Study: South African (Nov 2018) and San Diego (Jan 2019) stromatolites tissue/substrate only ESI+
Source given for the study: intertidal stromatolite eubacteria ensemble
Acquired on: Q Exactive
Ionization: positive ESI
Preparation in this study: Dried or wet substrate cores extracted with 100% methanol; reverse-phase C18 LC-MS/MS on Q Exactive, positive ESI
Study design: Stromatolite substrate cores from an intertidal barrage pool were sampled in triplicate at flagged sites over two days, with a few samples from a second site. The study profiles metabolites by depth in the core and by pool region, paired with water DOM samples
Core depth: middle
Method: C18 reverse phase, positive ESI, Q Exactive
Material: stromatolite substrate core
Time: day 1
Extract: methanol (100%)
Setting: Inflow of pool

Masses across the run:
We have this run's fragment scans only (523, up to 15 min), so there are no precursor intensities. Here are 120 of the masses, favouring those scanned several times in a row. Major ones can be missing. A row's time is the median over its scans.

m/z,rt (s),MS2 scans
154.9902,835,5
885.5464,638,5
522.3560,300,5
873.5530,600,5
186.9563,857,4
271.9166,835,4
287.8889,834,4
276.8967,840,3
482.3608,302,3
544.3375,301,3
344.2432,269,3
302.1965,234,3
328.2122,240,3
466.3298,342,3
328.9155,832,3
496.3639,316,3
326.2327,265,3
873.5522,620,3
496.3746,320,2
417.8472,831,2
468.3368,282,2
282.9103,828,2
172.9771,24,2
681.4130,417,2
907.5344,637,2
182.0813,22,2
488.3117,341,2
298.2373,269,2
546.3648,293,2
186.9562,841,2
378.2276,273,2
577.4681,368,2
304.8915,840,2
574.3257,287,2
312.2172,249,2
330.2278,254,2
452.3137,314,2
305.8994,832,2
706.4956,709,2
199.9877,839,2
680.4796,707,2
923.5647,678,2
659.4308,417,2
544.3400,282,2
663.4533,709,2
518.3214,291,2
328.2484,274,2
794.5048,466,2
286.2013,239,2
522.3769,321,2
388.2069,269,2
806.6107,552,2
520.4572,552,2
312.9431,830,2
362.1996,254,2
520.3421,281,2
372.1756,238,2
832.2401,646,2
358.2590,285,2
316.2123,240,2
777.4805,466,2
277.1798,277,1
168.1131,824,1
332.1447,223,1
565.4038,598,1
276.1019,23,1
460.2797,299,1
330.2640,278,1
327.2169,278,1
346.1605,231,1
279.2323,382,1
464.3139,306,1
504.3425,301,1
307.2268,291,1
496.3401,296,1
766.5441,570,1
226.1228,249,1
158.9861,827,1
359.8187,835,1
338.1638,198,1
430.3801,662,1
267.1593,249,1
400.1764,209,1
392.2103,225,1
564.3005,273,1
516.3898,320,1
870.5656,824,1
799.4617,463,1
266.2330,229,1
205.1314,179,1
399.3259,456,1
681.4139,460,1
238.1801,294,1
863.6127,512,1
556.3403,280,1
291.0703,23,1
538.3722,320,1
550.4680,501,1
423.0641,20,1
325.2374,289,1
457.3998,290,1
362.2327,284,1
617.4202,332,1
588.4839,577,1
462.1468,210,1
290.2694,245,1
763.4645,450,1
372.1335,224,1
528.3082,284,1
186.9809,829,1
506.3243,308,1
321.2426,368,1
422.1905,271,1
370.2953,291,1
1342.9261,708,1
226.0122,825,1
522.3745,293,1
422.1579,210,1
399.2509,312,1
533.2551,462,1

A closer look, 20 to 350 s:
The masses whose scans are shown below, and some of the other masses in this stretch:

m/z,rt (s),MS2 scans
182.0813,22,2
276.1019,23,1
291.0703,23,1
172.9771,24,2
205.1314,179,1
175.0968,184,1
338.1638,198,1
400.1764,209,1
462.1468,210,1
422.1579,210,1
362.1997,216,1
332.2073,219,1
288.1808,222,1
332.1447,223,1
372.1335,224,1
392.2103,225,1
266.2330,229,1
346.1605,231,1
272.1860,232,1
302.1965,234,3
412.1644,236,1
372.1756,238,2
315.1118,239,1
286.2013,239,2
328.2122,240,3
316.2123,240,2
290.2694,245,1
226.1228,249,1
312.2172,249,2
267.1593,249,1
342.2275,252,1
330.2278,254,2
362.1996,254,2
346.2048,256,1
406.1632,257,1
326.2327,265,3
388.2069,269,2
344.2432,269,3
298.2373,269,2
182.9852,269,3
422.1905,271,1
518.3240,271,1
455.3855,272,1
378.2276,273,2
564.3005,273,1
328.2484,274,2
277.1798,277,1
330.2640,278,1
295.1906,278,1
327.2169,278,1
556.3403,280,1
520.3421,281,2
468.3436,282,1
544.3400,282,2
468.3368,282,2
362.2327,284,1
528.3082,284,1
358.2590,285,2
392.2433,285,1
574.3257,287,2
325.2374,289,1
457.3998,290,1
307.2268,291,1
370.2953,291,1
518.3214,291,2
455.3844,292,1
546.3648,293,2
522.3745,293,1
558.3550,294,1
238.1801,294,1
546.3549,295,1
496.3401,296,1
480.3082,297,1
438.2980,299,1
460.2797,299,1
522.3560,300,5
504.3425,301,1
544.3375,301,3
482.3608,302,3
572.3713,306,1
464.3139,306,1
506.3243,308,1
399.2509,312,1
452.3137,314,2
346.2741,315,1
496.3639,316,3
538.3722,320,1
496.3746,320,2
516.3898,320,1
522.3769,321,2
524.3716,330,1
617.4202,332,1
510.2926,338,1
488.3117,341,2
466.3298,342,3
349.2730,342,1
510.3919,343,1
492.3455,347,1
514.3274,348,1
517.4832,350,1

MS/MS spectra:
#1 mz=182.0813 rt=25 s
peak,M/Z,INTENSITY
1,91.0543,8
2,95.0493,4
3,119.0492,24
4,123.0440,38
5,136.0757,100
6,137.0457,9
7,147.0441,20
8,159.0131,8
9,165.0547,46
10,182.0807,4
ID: Tyrosine, C9H11NO3, [M+H]+, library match (level 2). SMILES NC(Cc1ccc(O)cc1)C(=O)O. Belongs to Organic acids and derivatives / Carboxylic acids and derivatives.
Annotated peaks:
- 91.0543 C7H7+
- 95.0493 C6H7O+
- 119.0492 C8H7O+
- 123.0440 C7H7O2+
- 136.0757 C8H10NO+
- 147.0441 C9H7O2+
- 165.0547 C9H9O3+
- 182.0807 C9H12NO3+ (precursor)

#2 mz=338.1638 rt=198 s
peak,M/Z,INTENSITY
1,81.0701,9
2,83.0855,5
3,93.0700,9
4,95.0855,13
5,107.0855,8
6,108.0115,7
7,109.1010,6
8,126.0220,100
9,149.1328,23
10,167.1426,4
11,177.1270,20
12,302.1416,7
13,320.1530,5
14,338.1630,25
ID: Likely formula C14H27NO6S ([M+H]+, ion C14H28NO6S+). Estimated probability 0.74.
Annotated peaks:
- 81.0701 C6H9+
- 83.0855 C6H11+
- 93.0700 C7H9+
- 95.0855 C7H11+
- 107.0855 C8H11+
- 108.0115 C2H6NO2S+
- 109.1010 C8H13+
- 126.0220 C2H8NO3S+
- 149.1328 C11H17+
- 177.1270 C12H17O+
- 302.1416 C14H24NO4S+
- 320.1530 C14H26NO5S+
- 338.1630 C14H28NO6S+ (precursor)

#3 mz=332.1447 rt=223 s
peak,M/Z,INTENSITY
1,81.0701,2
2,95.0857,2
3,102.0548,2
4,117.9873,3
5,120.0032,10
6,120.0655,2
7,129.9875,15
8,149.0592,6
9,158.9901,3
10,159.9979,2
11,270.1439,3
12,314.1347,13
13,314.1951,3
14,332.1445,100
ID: Mass differences fit H2O to 314.1347. Fragments with one fitting formula: 120.0655 C4H10NO3+, 102.0548 C4H8NO2+, 95.0857 C7H11+, 81.0701 C6H9+. Formula candidates: C15H27NO3PS+ 0.11. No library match.

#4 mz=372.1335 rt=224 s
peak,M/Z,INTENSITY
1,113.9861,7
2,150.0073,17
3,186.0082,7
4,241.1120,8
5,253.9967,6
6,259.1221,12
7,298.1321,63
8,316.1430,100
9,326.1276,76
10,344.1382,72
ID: Mass differences fit CO to 344.1382, CH2O2 to 326.1276, C2H2O3 to 298.1321. No formula scored well. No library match.

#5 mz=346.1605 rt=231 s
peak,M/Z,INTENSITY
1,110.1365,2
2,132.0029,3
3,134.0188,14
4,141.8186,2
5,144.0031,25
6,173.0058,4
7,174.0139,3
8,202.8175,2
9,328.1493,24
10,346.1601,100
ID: Mass differences fit H2O to 328.1493. Formula candidates: C16H29NO3PS+ 0.38. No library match.

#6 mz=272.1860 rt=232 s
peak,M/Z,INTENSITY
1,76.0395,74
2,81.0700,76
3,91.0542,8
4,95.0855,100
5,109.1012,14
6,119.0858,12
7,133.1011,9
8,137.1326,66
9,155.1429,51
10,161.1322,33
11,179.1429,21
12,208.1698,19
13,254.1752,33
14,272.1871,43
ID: Tentatively the lipid FA 12:1;O amide of glycine (C14H25NO4, [M+H]+). Estimated probability 0.64.
Annotated peaks:
- 76.0395 C2H6NO2+
- 81.0700 C6H9+
- 91.0542 C7H7+
- 95.0855 C7H11+
- 109.1012 C8H13+
- 119.0858 C9H11+
- 133.1011 C10H13+
- 137.1326 C10H17+
- 155.1429 C10H19O+
- 161.1322 C12H17+
- 179.1429 C12H19O+
- 208.1698 C13H22NO+
- 254.1752 C14H24NO3+
- 272.1871 C14H26NO4+ (precursor)

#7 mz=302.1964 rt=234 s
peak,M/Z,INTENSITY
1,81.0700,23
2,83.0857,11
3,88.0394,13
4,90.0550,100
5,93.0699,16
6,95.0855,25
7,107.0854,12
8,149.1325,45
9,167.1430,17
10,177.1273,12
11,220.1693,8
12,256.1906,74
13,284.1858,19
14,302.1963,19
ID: Likely formula C15H27NO5 ([M+H]+, ion C15H28NO5+). Estimated probability 0.97.
Annotated peaks:
- 81.0700 C6H9+
- 83.0857 C6H11+
- 88.0394 C3H6NO2+
- 90.0550 C3H8NO2+
- 93.0699 C7H9+
- 95.0855 C7H11+
- 107.0854 C8H11+
- 149.1325 C11H17+
- 167.1430 C11H19O+
- 177.1273 C12H17O+
- 220.1693 C14H22NO+
- 256.1906 C14H26NO3+
- 284.1858 C15H26NO4+
- 302.1963 C15H28NO5+ (precursor)

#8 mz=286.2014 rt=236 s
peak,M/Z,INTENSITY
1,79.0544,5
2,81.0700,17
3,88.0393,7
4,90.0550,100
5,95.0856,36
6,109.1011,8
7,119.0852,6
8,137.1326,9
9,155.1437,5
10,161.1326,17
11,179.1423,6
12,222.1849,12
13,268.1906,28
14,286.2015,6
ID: The ion is C15H28NO4+. Estimated probability 1.00. Class: Carboxylic acids and derivatives.
Annotated peaks:
- 79.0544 C6H7+
- 81.0700 C6H9+
- 88.0393 C3H6NO2+
- 90.0550 C3H8NO2+
- 95.0856 C7H11+
- 109.1011 C8H13+
- 119.0852 C9H11+
- 137.1326 C10H17+
- 155.1437 C10H19O+
- 161.1326 C12H17+
- 179.1423 C12H19O+
- 222.1849 C14H24NO+
- 268.1906 C15H26NO3+
- 286.2015 C15H28NO4+ (precursor)

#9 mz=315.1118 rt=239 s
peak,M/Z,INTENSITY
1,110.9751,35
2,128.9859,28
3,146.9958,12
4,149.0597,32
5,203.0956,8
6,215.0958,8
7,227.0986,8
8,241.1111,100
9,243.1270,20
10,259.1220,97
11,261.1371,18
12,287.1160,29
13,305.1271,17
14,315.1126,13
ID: Mass differences fit CO to 287.1160, C2H2O3 to 241.1111. No formula scored well. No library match.

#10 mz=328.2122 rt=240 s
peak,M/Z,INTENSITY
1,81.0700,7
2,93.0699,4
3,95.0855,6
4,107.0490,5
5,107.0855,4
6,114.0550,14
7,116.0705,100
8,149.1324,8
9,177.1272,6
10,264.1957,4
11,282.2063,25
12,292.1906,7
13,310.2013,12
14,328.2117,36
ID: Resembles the [M+H]+ spectrum of 3-hydroxyundecanoyl proline (CCCCCCCCC(O)CC(=O)N1CCCC1C(=O)O, m/z 300.2169); the precursor differs by +CO. 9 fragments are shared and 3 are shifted. So [M+H]+ of C17H29NO5. Treat the relationship as a lead only.
Annotated peaks:
- 81.0700 C6H9+
- 93.0699 C7H9+
- 95.0855 C7H11+
- 107.0490 C7H7O+
- 107.0855 C8H11+
- 114.0550 C5H8NO2+
- 116.0705 C5H10NO2+
- 149.1324 C11H17+
- 177.1272 C12H17O+
- 264.1957 C16H26NO2+
- 282.2063 C16H28NO3+
- 310.2013 C17H28NO4+
- 328.2117 C17H30NO5+ (precursor)

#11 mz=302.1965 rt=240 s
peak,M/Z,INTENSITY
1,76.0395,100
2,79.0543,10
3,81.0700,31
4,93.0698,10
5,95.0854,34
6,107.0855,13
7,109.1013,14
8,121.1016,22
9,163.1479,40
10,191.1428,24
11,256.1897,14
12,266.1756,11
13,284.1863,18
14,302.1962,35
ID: Likely formula C15H27NO5 ([M+H]+, ion C15H28NO5+). Estimated probability 0.71. Class: Carboxylic acids and derivatives.
Annotated peaks:
- 76.0395 C2H6NO2+
- 79.0543 C6H7+
- 81.0700 C6H9+
- 93.0698 C7H9+
- 95.0854 C7H11+
- 107.0855 C8H11+
- 109.1013 C8H13+
- 121.1016 C9H13+
- 163.1479 C12H19+
- 191.1428 C13H19O+
- 266.1756 C15H24NO3+
- 284.1863 C15H26NO4+
- 302.1962 C15H28NO5+ (precursor)

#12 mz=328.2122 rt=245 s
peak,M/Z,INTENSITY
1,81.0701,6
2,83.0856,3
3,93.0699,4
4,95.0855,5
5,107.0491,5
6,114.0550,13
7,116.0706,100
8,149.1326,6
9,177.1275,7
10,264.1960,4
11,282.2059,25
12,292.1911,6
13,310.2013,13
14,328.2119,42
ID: Level 3: related to the [M+H]+ ion of 3-hydroxyundecanoyl proline, CCCCCCCCC(O)CC(=O)N1CCCC1C(=O)O, with +CO (+27.9949 Da). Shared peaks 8, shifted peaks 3. That gives C17H29NO5 ([M+H]+). The link is tentative.
Annotated peaks:
- 81.0701 C6H9+
- 83.0856 C6H11+
- 93.0699 C7H9+
- 95.0855 C7H11+
- 107.0491 C7H7O+
- 114.0550 C5H8NO2+
- 116.0706 C5H10NO2+
- 149.1326 C11H17+
- 177.1275 C12H17O+
- 264.1960 C16H26NO2+
- 282.2059 C16H28NO3+
- 310.2013 C17H28NO4+
- 328.2119 C17H30NO5+ (precursor)

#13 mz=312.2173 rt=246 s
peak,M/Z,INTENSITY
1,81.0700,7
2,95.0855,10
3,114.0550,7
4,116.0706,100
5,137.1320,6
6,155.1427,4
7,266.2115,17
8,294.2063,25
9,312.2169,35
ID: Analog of 3-hydroxydecanoyl proline (CCCCCCCC(O)CC(=O)N1CCCC1C(=O)O); mass difference +26.0157, +C2H2. 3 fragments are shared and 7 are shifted. Likely C17H29NO4, observed as [M+H]+. The scaffold is a hypothesis.
Annotated peaks:
- 81.0700 C6H9+
- 95.0855 C7H11+
- 114.0550 C5H8NO2+
- 116.0706 C5H10NO2+
- 137.1320 C10H17+
- 266.2115 C16H28NO2+
- 294.2063 C17H28NO3+
- 312.2169 C17H30NO4+ (precursor)

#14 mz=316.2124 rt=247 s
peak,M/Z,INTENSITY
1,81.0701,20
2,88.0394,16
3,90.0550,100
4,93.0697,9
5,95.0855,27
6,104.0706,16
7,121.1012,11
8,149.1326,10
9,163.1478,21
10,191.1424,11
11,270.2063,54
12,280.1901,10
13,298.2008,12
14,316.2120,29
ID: Likely formula C16H29NO5 ([M+H]+, ion C16H30NO5+). Estimated probability 0.95.
Annotated peaks:
- 81.0701 C6H9+
- 88.0394 C3H6NO2+
- 90.0550 C3H8NO2+
- 93.0697 C7H9+
- 95.0855 C7H11+
- 104.0706 C4H10NO2+
- 121.1012 C9H13+
- 149.1326 C11H17+
- 163.1478 C12H19+
- 191.1424 C13H19O+
- 270.2063 C15H28NO3+
- 280.1901 C16H26NO3+
- 298.2008 C16H28NO4+
- 316.2120 C16H30NO5+ (precursor)

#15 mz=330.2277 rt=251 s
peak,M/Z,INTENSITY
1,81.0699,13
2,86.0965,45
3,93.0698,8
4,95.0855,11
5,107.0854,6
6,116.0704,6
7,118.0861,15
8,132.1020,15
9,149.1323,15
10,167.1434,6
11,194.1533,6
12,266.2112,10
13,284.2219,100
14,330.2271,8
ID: Likely formula C17H31NO5 ([M+H]+, ion C17H32NO5+). Estimated probability 0.94. Class: Carboxylic acids and derivatives.
Annotated peaks:
- 81.0699 C6H9+
- 86.0965 C5H12N+
- 93.0698 C7H9+
- 95.0855 C7H11+
- 107.0854 C8H11+
- 116.0704 C5H10NO2+
- 118.0861 C5H12NO2+
- 132.1020 C6H14NO2+
- 149.1323 C11H17+
- 167.1434 C11H19O+
- 194.1533 C12H20NO+
- 266.2112 C16H28NO2+
- 284.2219 C16H30NO3+
- 330.2271 C17H32NO5+ (precursor)

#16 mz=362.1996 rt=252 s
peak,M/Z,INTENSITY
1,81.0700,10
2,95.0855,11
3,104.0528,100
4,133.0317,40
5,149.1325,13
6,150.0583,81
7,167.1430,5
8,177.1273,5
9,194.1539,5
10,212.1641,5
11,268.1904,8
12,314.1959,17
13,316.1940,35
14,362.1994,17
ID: Likely formula C17H31NO5S ([M+H]+, ion C17H32NO5S+). Estimated probability 0.99. Class: Carboxylic acids and derivatives.
Annotated peaks:
- 81.0700 C6H9+
- 95.0855 C7H11+
- 104.0528 C4H10NS+
- 133.0317 C5H9O2S+
- 149.1325 C11H17+
- 150.0583 C5H12NO2S+
- 167.1430 C11H19O+
- 177.1273 C12H17O+
- 194.1539 C12H20NO+
- 212.1641 C12H22NO2+
- 268.1904 C15H26NO3+
- 314.1959 C16H28NO5+
- 316.1940 C16H30NO3S+
- 362.1994 C17H32NO5S+ (precursor)

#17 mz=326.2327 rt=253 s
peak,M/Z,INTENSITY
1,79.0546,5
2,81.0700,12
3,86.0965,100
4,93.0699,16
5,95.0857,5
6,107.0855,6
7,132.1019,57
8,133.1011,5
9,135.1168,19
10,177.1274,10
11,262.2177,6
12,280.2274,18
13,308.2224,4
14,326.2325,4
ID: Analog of 3-hydroxylauroyl leucine (CCCCCCCCCC(O)CC(=O)NC(CC(C)C)C(=O)O); mass difference -4.0313, -H4. 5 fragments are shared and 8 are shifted. Likely C18H31NO4, observed as [M+H]+. Reads as four fewer hydrogens (two more double bonds or rings). The scaffold is a hypothesis.
Annotated peaks:
- 79.0546 C6H7+
- 81.0700 C6H9+
- 86.0965 C5H12N+
- 93.0699 C7H9+
- 95.0857 C7H11+
- 107.0855 C8H11+
- 132.1019 C6H14NO2+
- 177.1274 C12H17O+
- 280.2274 C17H30NO2+
- 308.2224 C18H30NO3+
- 326.2325 C18H32NO4+ (precursor)

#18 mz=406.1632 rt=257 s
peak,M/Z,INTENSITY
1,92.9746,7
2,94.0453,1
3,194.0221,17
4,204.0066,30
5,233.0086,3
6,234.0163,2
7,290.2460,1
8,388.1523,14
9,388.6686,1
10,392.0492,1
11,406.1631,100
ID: Appears at about the same time as scan 16, and together they fit one molecule, C17H31NO5S, as [M+H]+ there and [M+2Na-H]+ here. Going by this scan only: Mass differences fit H2O to 388.1523. Formula candidates: C18H29ClNO7+ 0.15. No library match.

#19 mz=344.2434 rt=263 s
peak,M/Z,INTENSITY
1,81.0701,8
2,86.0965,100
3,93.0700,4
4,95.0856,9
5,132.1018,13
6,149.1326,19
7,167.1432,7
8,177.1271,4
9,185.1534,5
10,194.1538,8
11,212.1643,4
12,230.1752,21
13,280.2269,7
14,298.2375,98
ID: Likely formula C18H33NO5 ([M+H]+, ion C18H34NO5+). Estimated probability 0.96. Class: Carboxylic acids and derivatives.
Annotated peaks:
- 81.0701 C6H9+
- 86.0965 C5H12N+
- 95.0856 C7H11+
- 132.1018 C6H14NO2+
- 149.1326 C11H17+
- 167.1432 C11H19O+
- 177.1271 C12H17O+
- 185.1534 C11H21O2+
- 194.1538 C12H20NO+
- 212.1643 C12H22NO2+
- 230.1752 C12H24NO3+
- 280.2269 C17H30NO2+
- 298.2375 C17H32NO3+

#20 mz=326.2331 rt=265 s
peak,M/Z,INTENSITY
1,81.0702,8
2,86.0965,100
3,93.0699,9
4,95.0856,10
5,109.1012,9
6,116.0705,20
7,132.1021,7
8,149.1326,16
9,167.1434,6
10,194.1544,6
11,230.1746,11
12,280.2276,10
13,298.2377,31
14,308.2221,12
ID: Appears at about the same time as scan 19, and together they fit one molecule, C18H33NO5, as [M+H]+ there and [M+H-H2O]+ here. The ion is then C18H32NO4+.
Annotated peaks:
- 81.0702 C6H9+
- 86.0965 C5H12N+
- 93.0699 C7H9+
- 95.0856 C7H11+
- 109.1012 C8H13+
- 116.0705 C5H10NO2+
- 132.1021 C6H14NO2+
- 149.1326 C11H17+
- 167.1434 C11H19O+
- 194.1544 C12H20NO+
- 230.1746 C12H24NO3+
- 280.2276 C17H30NO2+
- 298.2377 C17H32NO3+
- 308.2221 C18H30NO3+

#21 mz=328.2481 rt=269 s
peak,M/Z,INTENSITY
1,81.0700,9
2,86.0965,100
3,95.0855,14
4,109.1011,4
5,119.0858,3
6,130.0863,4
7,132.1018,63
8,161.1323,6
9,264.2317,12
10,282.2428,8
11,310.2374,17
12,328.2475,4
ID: Level 3: related to the [M+H]+ ion of 3-hydroxydecanoyl leucine, CCCCCCCC(O)CC(=O)NC(CC(C)C)C(=O)O, with +C2H2 (+26.0157 Da). (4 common, 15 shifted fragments) That gives C18H33NO4 ([M+H]+). Likely change: C2H2 more (two carbons and a double bond).
Annotated peaks:
- 81.0700 C6H9+
- 86.0965 C5H12N+
- 95.0855 C7H11+
- 109.1011 C8H13+
- 119.0858 C9H11+
- 130.0863 C6H12NO2+
- 132.1018 C6H14NO2+
- 161.1323 C12H17+
- 264.2317 C17H30NO+
- 282.2428 C17H32NO2+
- 310.2374 C18H32NO3+
- 328.2475 C18H34NO4+ (precursor)

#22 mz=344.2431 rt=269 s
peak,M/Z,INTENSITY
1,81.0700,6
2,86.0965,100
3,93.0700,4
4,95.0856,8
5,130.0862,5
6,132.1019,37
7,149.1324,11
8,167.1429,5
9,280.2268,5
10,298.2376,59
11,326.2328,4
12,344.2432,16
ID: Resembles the [M+H]+ spectrum of 3-hydroxylauroyl leucine (CCCCCCCCCC(O)CC(=O)NC(CC(C)C)C(=O)O, m/z 330.2639); the precursor differs by +O -H2. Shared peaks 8, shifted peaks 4. Likely C18H33NO5, observed as [M+H]+. Probably CH2 oxidized to a carbonyl; the site is not known. The link is tentative.
Annotated peaks:
- 81.0700 C6H9+
- 86.0965 C5H12N+
- 93.0700 C7H9+
- 95.0856 C7H11+
- 130.0862 C6H12NO2+
- 132.1019 C6H14NO2+
- 280.2268 C17H30NO2+
- 298.2376 C17H32NO3+
- 326.2328 C18H32NO4+
- 344.2432 C18H34NO5+ (precursor)

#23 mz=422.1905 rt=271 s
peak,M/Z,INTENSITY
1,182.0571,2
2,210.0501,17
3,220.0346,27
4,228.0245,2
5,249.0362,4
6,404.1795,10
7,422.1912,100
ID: Mass differences fit H2O to 404.1795. Formula candidates: C18H29N3NaO7+ 0.18. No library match.

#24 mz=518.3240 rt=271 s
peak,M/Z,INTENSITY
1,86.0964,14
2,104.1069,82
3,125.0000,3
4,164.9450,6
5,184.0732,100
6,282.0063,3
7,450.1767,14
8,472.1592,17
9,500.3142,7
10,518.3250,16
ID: Level 3: LPC 18:3 | C26H48NO7P | [M+H]+.
Annotated peaks:
- 86.0964 C5H12N+
- 104.1069 C5H14NO+
- 184.0732 C5H15NO4P+
- 500.3142 C26H47NO6P+
- 518.3250 C26H49NO7P+ (precursor)

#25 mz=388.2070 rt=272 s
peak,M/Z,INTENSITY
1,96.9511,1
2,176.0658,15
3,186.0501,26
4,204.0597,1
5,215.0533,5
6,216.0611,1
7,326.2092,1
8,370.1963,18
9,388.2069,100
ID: Elutes with scan 19, and together they fit one molecule, C18H33NO5, as [M+H]+ there and [M+2Na-H]+ here. From this scan alone: Mass differences fit H2O to 370.1963. Formula candidates: C19H35NO3PS+ 0.21. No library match.

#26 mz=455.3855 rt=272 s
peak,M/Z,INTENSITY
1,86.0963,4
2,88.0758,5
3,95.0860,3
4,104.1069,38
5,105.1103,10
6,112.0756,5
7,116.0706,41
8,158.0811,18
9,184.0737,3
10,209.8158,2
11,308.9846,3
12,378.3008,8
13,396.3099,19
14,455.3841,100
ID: The ion is C26H51N2O4+. Estimated probability 1.00. Class: Carboxylic acids and derivatives.
Annotated peaks:
- 86.0963 C5H12N+
- 88.0758 C4H10NO+
- 95.0860 C7H11+
- 104.1069 C5H14NO+
- 112.0756 C6H10NO+
- 116.0706 C5H10NO2+
- 158.0811 C7H12NO3+
- 378.3008 C23H40NO3+
- 396.3099 C23H42NO4+
- 455.3841 C26H51N2O4+ (precursor)

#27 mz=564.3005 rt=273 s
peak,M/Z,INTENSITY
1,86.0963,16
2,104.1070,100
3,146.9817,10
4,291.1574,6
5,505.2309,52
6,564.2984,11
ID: Fragments with one fitting formula: 104.1070 C5H14NO+, 86.0963 C5H12N+. No formula scored well. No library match.

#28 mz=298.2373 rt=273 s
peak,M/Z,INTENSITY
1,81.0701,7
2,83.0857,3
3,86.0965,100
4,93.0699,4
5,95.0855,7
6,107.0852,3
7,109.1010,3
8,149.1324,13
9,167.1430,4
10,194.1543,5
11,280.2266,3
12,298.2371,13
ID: The ion is C17H32NO3+. Estimated probability 1.00.
Annotated peaks:
- 81.0701 C6H9+
- 86.0965 C5H12N+
- 93.0699 C7H9+
- 95.0855 C7H11+
- 149.1324 C11H17+
- 167.1430 C11H19O+
- 194.1543 C12H20NO+
- 298.2371 C17H32NO3+ (precursor)

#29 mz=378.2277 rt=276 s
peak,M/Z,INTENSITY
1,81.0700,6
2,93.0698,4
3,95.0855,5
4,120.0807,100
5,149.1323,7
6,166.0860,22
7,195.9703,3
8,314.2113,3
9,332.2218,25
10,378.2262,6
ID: Likely formula C21H31NO5 ([M+H]+, ion C21H32NO5+). Estimated probability 0.97. Class: Carboxylic acids and derivatives.
Annotated peaks:
- 81.0700 C6H9+
- 95.0855 C7H11+
- 120.0807 C8H10N+
- 149.1323 C11H17+
- 166.0860 C9H12NO2+
- 332.2218 C20H30NO3+
- 378.2262 C21H32NO5+ (precursor)

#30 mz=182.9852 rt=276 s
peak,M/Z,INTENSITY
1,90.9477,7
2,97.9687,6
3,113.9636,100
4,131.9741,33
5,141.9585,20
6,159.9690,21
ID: Reads as inorganic or metal-containing ion. Estimated probability 0.80.

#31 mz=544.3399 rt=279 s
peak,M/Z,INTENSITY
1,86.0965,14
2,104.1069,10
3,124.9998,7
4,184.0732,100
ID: Fragments are those of a lysophosphatidylcholine. Mass fits LPC 20:4, C28H50NO7P, as [M+H]+.
Annotated peaks:
- 86.0965 C5H12N+
- 104.1069 C5H14NO+
- 124.9998 C2H6O4P+
- 184.0732 C5H15NO4P+

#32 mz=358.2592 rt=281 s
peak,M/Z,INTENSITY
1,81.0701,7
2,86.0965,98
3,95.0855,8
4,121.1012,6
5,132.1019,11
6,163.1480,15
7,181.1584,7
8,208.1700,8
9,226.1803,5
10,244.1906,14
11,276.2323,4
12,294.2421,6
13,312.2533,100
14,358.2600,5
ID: Likely formula C19H35NO5 ([M+H]+, ion C19H36NO5+). Estimated probability 0.86. Class: Carboxylic acids and derivatives.
Annotated peaks:
- 81.0701 C6H9+
- 86.0965 C5H12N+
- 95.0855 C7H11+
- 121.1012 C9H13+
- 132.1019 C6H14NO2+
- 163.1480 C12H19+
- 181.1584 C12H21O+
- 208.1700 C13H22NO+
- 226.1803 C13H24NO2+
- 244.1906 C13H26NO3+
- 276.2323 C18H30NO+
- 294.2421 C18H32NO2+
- 312.2533 C18H34NO3+
- 358.2600 C19H36NO5+ (precursor)

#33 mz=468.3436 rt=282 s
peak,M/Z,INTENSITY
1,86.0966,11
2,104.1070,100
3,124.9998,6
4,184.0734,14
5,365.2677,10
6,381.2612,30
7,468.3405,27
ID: Formula candidates: C25H46N3O5+ 0.63. Top candidate: [M+H]+ of C25H45N3O5. Assuming C25H46N3O5+: fragment formulas: 365.2677 C22H37O4+, 104.1070 C5H14NO+, 86.0966 C5H12N+. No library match.

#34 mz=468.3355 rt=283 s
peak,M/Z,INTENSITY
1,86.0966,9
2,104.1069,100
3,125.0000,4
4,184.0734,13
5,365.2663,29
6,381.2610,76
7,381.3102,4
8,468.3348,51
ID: Fragments with one fitting formula: 104.1069 C5H14NO+, 86.0966 C5H12N+. No formula scored well. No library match.

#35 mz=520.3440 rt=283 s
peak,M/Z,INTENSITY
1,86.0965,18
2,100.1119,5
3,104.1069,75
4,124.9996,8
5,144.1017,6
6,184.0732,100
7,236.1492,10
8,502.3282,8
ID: Fragments with one fitting formula: 144.1017 C7H14NO2+, 104.1069 C5H14NO+, 86.0965 C5H12N+. No formula scored well. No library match.

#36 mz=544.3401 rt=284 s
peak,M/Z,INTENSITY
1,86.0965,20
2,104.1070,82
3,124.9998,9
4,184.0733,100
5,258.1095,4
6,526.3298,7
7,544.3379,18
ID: Level 3: LPC 20:4 | C28H50NO7P | [M+H]+.
Annotated peaks:
- 86.0965 C5H12N+
- 104.1070 C5H14NO+
- 124.9998 C2H6O4P+
- 184.0733 C5H15NO4P+
- 526.3298 C28H49NO6P+
- 544.3379 C28H51NO7P+ (precursor)

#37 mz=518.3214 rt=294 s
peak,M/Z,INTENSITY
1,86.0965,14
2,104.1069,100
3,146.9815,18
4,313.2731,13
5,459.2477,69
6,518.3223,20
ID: Lipid LPC 16:0 (C24H50NO7P, [M+Na]+), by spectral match. Class: lysophosphatidylcholine.
Annotated peaks:
- 86.0965 C5H12N+
- 104.1069 C5H14NO+
- 146.9815 C2H5NaO4P+
- 313.2731 C19H37O3+
- 459.2477 C21H41NaO7P+
- 518.3223 C24H50NNaO7P+ (precursor)

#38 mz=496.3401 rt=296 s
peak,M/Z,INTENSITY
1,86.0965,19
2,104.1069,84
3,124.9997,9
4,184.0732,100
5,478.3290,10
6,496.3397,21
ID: Appears at about the same time as scan 37, and together they fit one molecule, C24H50NO7P, as [M+Na]+ there and [M+H]+ here. Level 3: LPC 16:0 | C24H50NO7P | [M+H]+.
Annotated peaks:
- 86.0965 C5H12N+
- 104.1069 C5H14NO+
- 124.9997 C2H6O4P+
- 184.0732 C5H15NO4P+
- 478.3290 C24H49NO6P+
- 496.3397 C24H51NO7P+ (precursor)

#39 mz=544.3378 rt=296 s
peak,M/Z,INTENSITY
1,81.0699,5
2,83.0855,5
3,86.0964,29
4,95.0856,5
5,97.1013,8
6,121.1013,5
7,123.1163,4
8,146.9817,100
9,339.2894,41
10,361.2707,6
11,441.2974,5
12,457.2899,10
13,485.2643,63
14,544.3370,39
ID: Likely formula C26H52NO7P ([M+Na]+, ion C26H52NNaO7P+). Estimated probability 0.96. Class: Glycerophospholipids.
Annotated peaks:
- 81.0699 C6H9+
- 83.0855 C6H11+
- 86.0964 C5H12N+
- 95.0856 C7H11+
- 97.1013 C7H13+
- 121.1013 C9H13+
- 123.1163 C9H15+
- 146.9817 C2H5NaO4P+
- 339.2894 C21H39O3+
- 361.2707 C21H38NaO3+
- 485.2643 C23H43NaO7P+
- 544.3370 C26H52NNaO7P+ (precursor)

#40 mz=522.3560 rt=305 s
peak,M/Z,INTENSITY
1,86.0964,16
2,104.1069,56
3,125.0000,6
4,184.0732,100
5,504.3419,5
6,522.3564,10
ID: Appears at about the same time as scan 39, and the two masses fit one molecule, C26H52NO7P, as [M+Na]+ there and [M+H]+ here. Fragments are those of a lysophosphatidylcholine. Mass fits LPC 18:1, C26H52NO7P, as [M+H]+.
Annotated peaks:
- 86.0964 C5H12N+
- 104.1069 C5H14NO+
- 125.0000 C2H6O4P+
- 184.0732 C5H15NO4P+
- 522.3564 C26H53NO7P+ (precursor)

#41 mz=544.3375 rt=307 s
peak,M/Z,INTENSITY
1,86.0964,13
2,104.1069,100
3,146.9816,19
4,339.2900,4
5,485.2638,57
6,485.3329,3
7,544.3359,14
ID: Appears at about the same time as scan 40, and together they fit one molecule, C26H52NO7P, as [M+H]+ there and [M+Na]+ here. LPC 18:1, C26H52NO7P, [M+Na]+ (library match). Belongs to lysophosphatidylcholine.
Annotated peaks:
- 86.0964 C5H12N+
- 104.1069 C5H14NO+
- 146.9816 C2H5NaO4P+
- 339.2900 C21H39O3+
- 485.2638 C23H43NaO7P+
- 544.3359 C26H52NNaO7P+ (precursor)

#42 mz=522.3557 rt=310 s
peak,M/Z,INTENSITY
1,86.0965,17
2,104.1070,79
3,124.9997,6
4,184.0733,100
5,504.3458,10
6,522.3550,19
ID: This mass peaks at the same time as that of scan 39, and the two masses fit one molecule, C26H52NO7P, as [M+Na]+ there and [M+H]+ here. Level 3: LPC 18:1 | C26H52NO7P | [M+H]+. Double-bond position and branching are not determined.
Annotated peaks:
- 86.0965 C5H12N+
- 104.1070 C5H14NO+
- 124.9997 C2H6O4P+
- 184.0733 C5H15NO4P+
- 504.3458 C26H51NO6P+
- 522.3550 C26H53NO7P+ (precursor)

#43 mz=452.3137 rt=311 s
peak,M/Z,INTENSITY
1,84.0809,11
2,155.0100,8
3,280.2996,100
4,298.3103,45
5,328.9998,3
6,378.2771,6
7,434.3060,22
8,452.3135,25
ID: Level 3: C22H46NO6P | [M+H]+ | LPE O-17:1 or isomer. Class: ether lysophosphatidylethanolamine.
Annotated peaks:
- 84.0809 C5H10N+
- 155.0100 C3H8O5P+
- 280.2996 C19H38N+
- 298.3103 C19H40NO+
- 452.3135 C22H47NO6P+ (precursor)

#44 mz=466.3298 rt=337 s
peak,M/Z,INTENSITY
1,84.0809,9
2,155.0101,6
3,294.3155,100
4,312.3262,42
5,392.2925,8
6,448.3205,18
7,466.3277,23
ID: Likely formula C23H48NO6P ([M+H]+, ion C23H49NO6P+). Estimated probability 0.96. Class: Glycerophospholipids.
Annotated peaks:
- 84.0809 C5H10N+
- 155.0101 C3H8O5P+
- 294.3155 C20H40N+
- 312.3262 C20H42NO+
- 392.2925 C20H43NO4P+
- 466.3277 C23H49NO6P+ (precursor)

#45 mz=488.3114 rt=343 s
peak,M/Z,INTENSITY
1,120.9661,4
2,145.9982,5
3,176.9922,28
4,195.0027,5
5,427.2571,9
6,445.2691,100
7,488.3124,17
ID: Elutes with scan 44, and the two masses fit one molecule, C23H48NO6P, as [M+H]+ there and [M+Na]+ here. Likely the lipid LPE O-18:1 (C23H48NO6P, [M+Na]+). Estimated probability 0.72.
Annotated peaks:
- 145.9982 C2H6NNaO3P+
- 176.9922 C3H7NaO5P+
- 195.0027 C3H9NaO6P+
- 427.2571 C21H41NaO5P+
- 445.2691 C21H43NaO6P+
- 488.3124 C23H48NNaO6P+ (precursor)

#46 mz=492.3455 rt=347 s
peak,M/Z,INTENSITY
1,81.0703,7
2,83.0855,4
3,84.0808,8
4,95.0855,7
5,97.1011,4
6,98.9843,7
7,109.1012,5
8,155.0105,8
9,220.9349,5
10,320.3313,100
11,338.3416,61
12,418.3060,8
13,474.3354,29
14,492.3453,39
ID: [M+H]+ of LPE O-20:2, C25H50NO6P. Estimated probability 0.93.
Annotated peaks:
- 81.0703 C6H9+
- 83.0855 C6H11+
- 84.0808 C5H10N+
- 95.0855 C7H11+
- 98.9843 H4O4P+
- 109.1012 C8H13+
- 155.0105 C3H8O5P+
- 320.3313 C22H42N+
- 338.3416 C22H44NO+
- 474.3354 C25H49NO5P+
- 492.3453 C25H51NO6P+ (precursor)

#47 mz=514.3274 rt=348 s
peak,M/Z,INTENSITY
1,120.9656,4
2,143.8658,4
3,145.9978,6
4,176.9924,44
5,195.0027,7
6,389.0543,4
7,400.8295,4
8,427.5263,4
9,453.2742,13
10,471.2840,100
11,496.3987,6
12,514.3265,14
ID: Elutes with scan 46, and the two masses fit one molecule, C25H50NO6P, as [M+H]+ there and [M+Na]+ here. Likely the lipid LPE O-20:2 (C25H50NO6P, [M+Na]+). Estimated probability 0.79.
Annotated peaks:
- 145.9978 C2H6NNaO3P+
- 176.9924 C3H7NaO5P+
- 195.0027 C3H9NaO6P+
- 453.2742 C23H43NaO5P+
- 471.2840 C23H45NaO6P+
- 514.3265 C25H50NNaO6P+ (precursor)

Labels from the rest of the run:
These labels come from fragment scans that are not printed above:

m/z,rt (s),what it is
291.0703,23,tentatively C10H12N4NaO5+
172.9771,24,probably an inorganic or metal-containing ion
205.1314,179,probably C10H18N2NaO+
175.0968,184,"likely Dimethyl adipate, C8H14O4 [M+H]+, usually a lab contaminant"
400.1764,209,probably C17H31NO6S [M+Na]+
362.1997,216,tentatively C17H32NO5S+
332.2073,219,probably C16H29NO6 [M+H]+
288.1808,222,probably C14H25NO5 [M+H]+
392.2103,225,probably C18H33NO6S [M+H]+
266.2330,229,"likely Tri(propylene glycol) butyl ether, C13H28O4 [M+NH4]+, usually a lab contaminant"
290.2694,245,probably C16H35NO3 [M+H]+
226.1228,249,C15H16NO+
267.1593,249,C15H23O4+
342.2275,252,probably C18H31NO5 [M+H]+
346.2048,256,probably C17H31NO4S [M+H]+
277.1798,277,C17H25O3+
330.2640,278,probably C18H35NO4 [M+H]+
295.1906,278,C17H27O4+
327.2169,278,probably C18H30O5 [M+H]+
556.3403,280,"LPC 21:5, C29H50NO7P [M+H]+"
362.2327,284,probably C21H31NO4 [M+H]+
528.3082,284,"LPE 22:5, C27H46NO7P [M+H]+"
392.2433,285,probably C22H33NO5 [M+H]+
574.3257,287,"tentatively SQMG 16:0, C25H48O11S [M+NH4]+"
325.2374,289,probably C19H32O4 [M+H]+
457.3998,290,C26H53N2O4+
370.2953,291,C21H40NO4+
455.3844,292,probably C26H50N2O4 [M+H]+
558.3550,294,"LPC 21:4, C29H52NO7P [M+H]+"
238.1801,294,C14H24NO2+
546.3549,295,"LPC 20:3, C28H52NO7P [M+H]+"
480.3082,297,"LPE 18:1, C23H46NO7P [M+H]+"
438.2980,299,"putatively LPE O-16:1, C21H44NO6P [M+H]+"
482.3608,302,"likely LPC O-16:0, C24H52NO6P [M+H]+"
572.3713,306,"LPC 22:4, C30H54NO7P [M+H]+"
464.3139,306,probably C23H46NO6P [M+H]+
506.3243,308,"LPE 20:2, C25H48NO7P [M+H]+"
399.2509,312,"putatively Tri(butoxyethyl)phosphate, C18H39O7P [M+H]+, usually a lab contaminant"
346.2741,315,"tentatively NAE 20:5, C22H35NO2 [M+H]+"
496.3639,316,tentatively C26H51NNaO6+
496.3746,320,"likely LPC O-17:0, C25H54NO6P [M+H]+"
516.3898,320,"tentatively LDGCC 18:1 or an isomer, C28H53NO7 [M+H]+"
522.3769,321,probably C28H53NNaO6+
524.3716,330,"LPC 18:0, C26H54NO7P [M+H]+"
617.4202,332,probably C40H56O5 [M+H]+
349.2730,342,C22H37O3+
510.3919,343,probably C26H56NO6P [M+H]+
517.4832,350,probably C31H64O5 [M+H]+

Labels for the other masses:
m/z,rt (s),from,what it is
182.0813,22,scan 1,"putatively Tyrosine, C9H11NO3 [M+H]+"
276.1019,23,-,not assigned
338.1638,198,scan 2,probably C14H27NO6S [M+H]+
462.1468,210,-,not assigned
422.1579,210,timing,probably [M+2Na-H]+ of the molecule that gives 400.1764 (C17H31NO6S)
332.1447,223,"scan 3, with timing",probably [M+2Na-H]+ of the molecule that gives 288.1808 (C14H25NO5)
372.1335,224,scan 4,not assigned
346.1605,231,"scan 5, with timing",probably [M+2Na-H]+ of the molecule that gives 302.1965 (C15H27NO5)
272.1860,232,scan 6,"tentatively FA 12:1;O amide of glycine, C14H25NO4 [M+H]+"
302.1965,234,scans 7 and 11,probably C15H27NO5 [M+H]+
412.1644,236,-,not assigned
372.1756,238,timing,probably [M+2Na-H]+ of the molecule that gives 328.2122 (C17H29NO5)
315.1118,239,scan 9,not assigned
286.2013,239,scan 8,C15H28NO4+
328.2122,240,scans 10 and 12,probably C17H29NO5 [M+H]+
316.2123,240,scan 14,probably C16H29NO5 [M+H]+
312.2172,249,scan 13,probably C17H29NO4 [M+H]+
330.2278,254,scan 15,probably C17H31NO5 [M+H]+
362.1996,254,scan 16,probably C17H31NO5S [M+H]+
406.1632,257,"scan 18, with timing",probably [M+2Na-H]+ of the molecule that gives 362.1996 (C17H31NO5S)
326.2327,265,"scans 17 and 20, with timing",probably [M+H-H2O]+ of the molecule that gives 344.2432 (C18H33NO5)
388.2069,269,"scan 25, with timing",probably [M+2Na-H]+ of the molecule that gives 344.2432 (C18H33NO5)
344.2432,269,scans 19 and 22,probably C18H33NO5 [M+H]+
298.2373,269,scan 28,C17H32NO3+
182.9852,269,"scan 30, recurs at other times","probably an inorganic or metal-containing ion (perhaps background, or a peak's tail)"
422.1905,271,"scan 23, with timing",probably [M+2Na-H]+ of the molecule that gives 378.2276 (C21H31NO5)
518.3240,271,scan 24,"LPC 18:3, C26H48NO7P [M+H]+"
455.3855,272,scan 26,C26H51N2O4+
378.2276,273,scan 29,probably C21H31NO5 [M+H]+
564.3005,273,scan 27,not assigned
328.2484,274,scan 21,probably C18H33NO4 [M+H]+
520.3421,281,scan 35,not assigned
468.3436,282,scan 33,not assigned
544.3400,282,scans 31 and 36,"LPC 20:4, C28H50NO7P [M+H]+"
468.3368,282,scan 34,not assigned
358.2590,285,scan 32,probably C19H35NO5 [M+H]+
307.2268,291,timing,probably [M+H-H2O]+ of the molecule that gives 325.2374 (C19H32O4)
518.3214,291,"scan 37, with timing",probably [M+Na]+ of the molecule that gives 496.3401 (LPC 16:0)
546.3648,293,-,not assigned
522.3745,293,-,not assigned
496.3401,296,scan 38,"LPC 16:0, C24H50NO7P [M+H]+"
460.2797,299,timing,probably [M+Na]+ of the molecule that gives 438.2980 (putatively LPE O-16:1)
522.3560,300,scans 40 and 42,"LPC 18:1, C26H52NO7P [M+H]+"
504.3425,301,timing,probably [M+Na]+ of the molecule that gives 482.3608 (likely LPC O-16:0)
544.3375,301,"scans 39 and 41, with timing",probably [M+Na]+ of the molecule that gives 522.3560 (LPC 18:1)
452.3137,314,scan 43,"tentatively LPE O-17:1 or an isomer, C22H46NO6P [M+H]+"
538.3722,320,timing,probably [M+Na]+ of the molecule that gives 516.3898 (tentatively LDGCC 18:1 or an isomer)
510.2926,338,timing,probably [M+2Na-H]+ of the molecule that gives 488.3117 (likely LPE O-18:1)
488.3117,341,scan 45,"likely LPE O-18:1, C23H48NO6P [M+Na]+"
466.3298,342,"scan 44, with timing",probably [M+H]+ of the molecule that gives 488.3117 (likely LPE O-18:1)
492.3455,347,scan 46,"LPE O-20:2, C25H50NO6P [M+H]+"
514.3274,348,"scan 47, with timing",probably [M+Na]+ of the molecule that gives 492.3455 (LPE O-20:2)

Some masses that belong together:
- At 209 s, 2 masses probably come from one molecule, C17H31NO6S: 400.1764 [M+Na]+ and 422.1579 [M+2Na-H]+.
- At 222 s, 2 masses probably come from one molecule, C14H25NO5: 288.1808 [M+H]+ and 332.1447 [M+2Na-H]+.
- At 234 s, 2 masses probably come from one molecule, C15H27NO5: 302.1965 [M+H]+ and 346.1605 [M+2Na-H]+.
- At 240 s, 2 masses probably come from one molecule, C17H29NO5: 328.2122 [M+H]+ and 372.1756 [M+2Na-H]+.
- At 254 s, 2 masses probably come from one molecule, C17H31NO5S: 362.1996 [M+H]+ and 406.1632 [M+2Na-H]+.
- At 269 s, 3 masses probably come from one molecule, C18H33NO5: 344.2432 [M+H]+, 326.2327 [M+H-H2O]+ and 388.2069 [M+2Na-H]+.
- At 273 s, 2 masses probably come from one molecule, C21H31NO5: 378.2276 [M+H]+ and 422.1905 [M+2Na-H]+.
- At 289 s, 2 masses probably come from one molecule, C19H32O4: 325.2374 [M+H]+ and 307.2268 [M+H-H2O]+.
- At 296 s, 2 masses probably come from one molecule, LPC 16:0 (C24H50NO7P): 496.3401 [M+H]+ and 518.3214 [M+Na]+.
- At 299 s, 2 masses probably come from one molecule, putatively LPE O-16:1 (C21H44NO6P): 438.2980 [M+H]+ and 460.2797 [M+Na]+.
- At 300 s, 2 masses probably come from one molecule, LPC 18:1 (C26H52NO7P): 522.3560 [M+H]+ and 544.3375 [M+Na]+.
- At 302 s, 2 masses probably come from one molecule, likely LPC O-16:0 (C24H52NO6P): 482.3608 [M+H]+ and 504.3425 [M+Na]+.
- At 320 s, 2 masses probably come from one molecule, tentatively LDGCC 18:1 or an isomer (C28H53NO7): 516.3898 [M+H]+ and 538.3722 [M+Na]+.
- At 341 s, 3 masses probably come from one molecule, likely LPE O-18:1 (C23H48NO6P): 488.3117 [M+Na]+, 466.3298 [M+H]+ and 510.2926 [M+2Na-H]+.
- At 347 s, 2 masses probably come from one molecule, LPE O-20:2 (C25H50NO6P): 492.3455 [M+H]+ and 514.3274 [M+Na]+.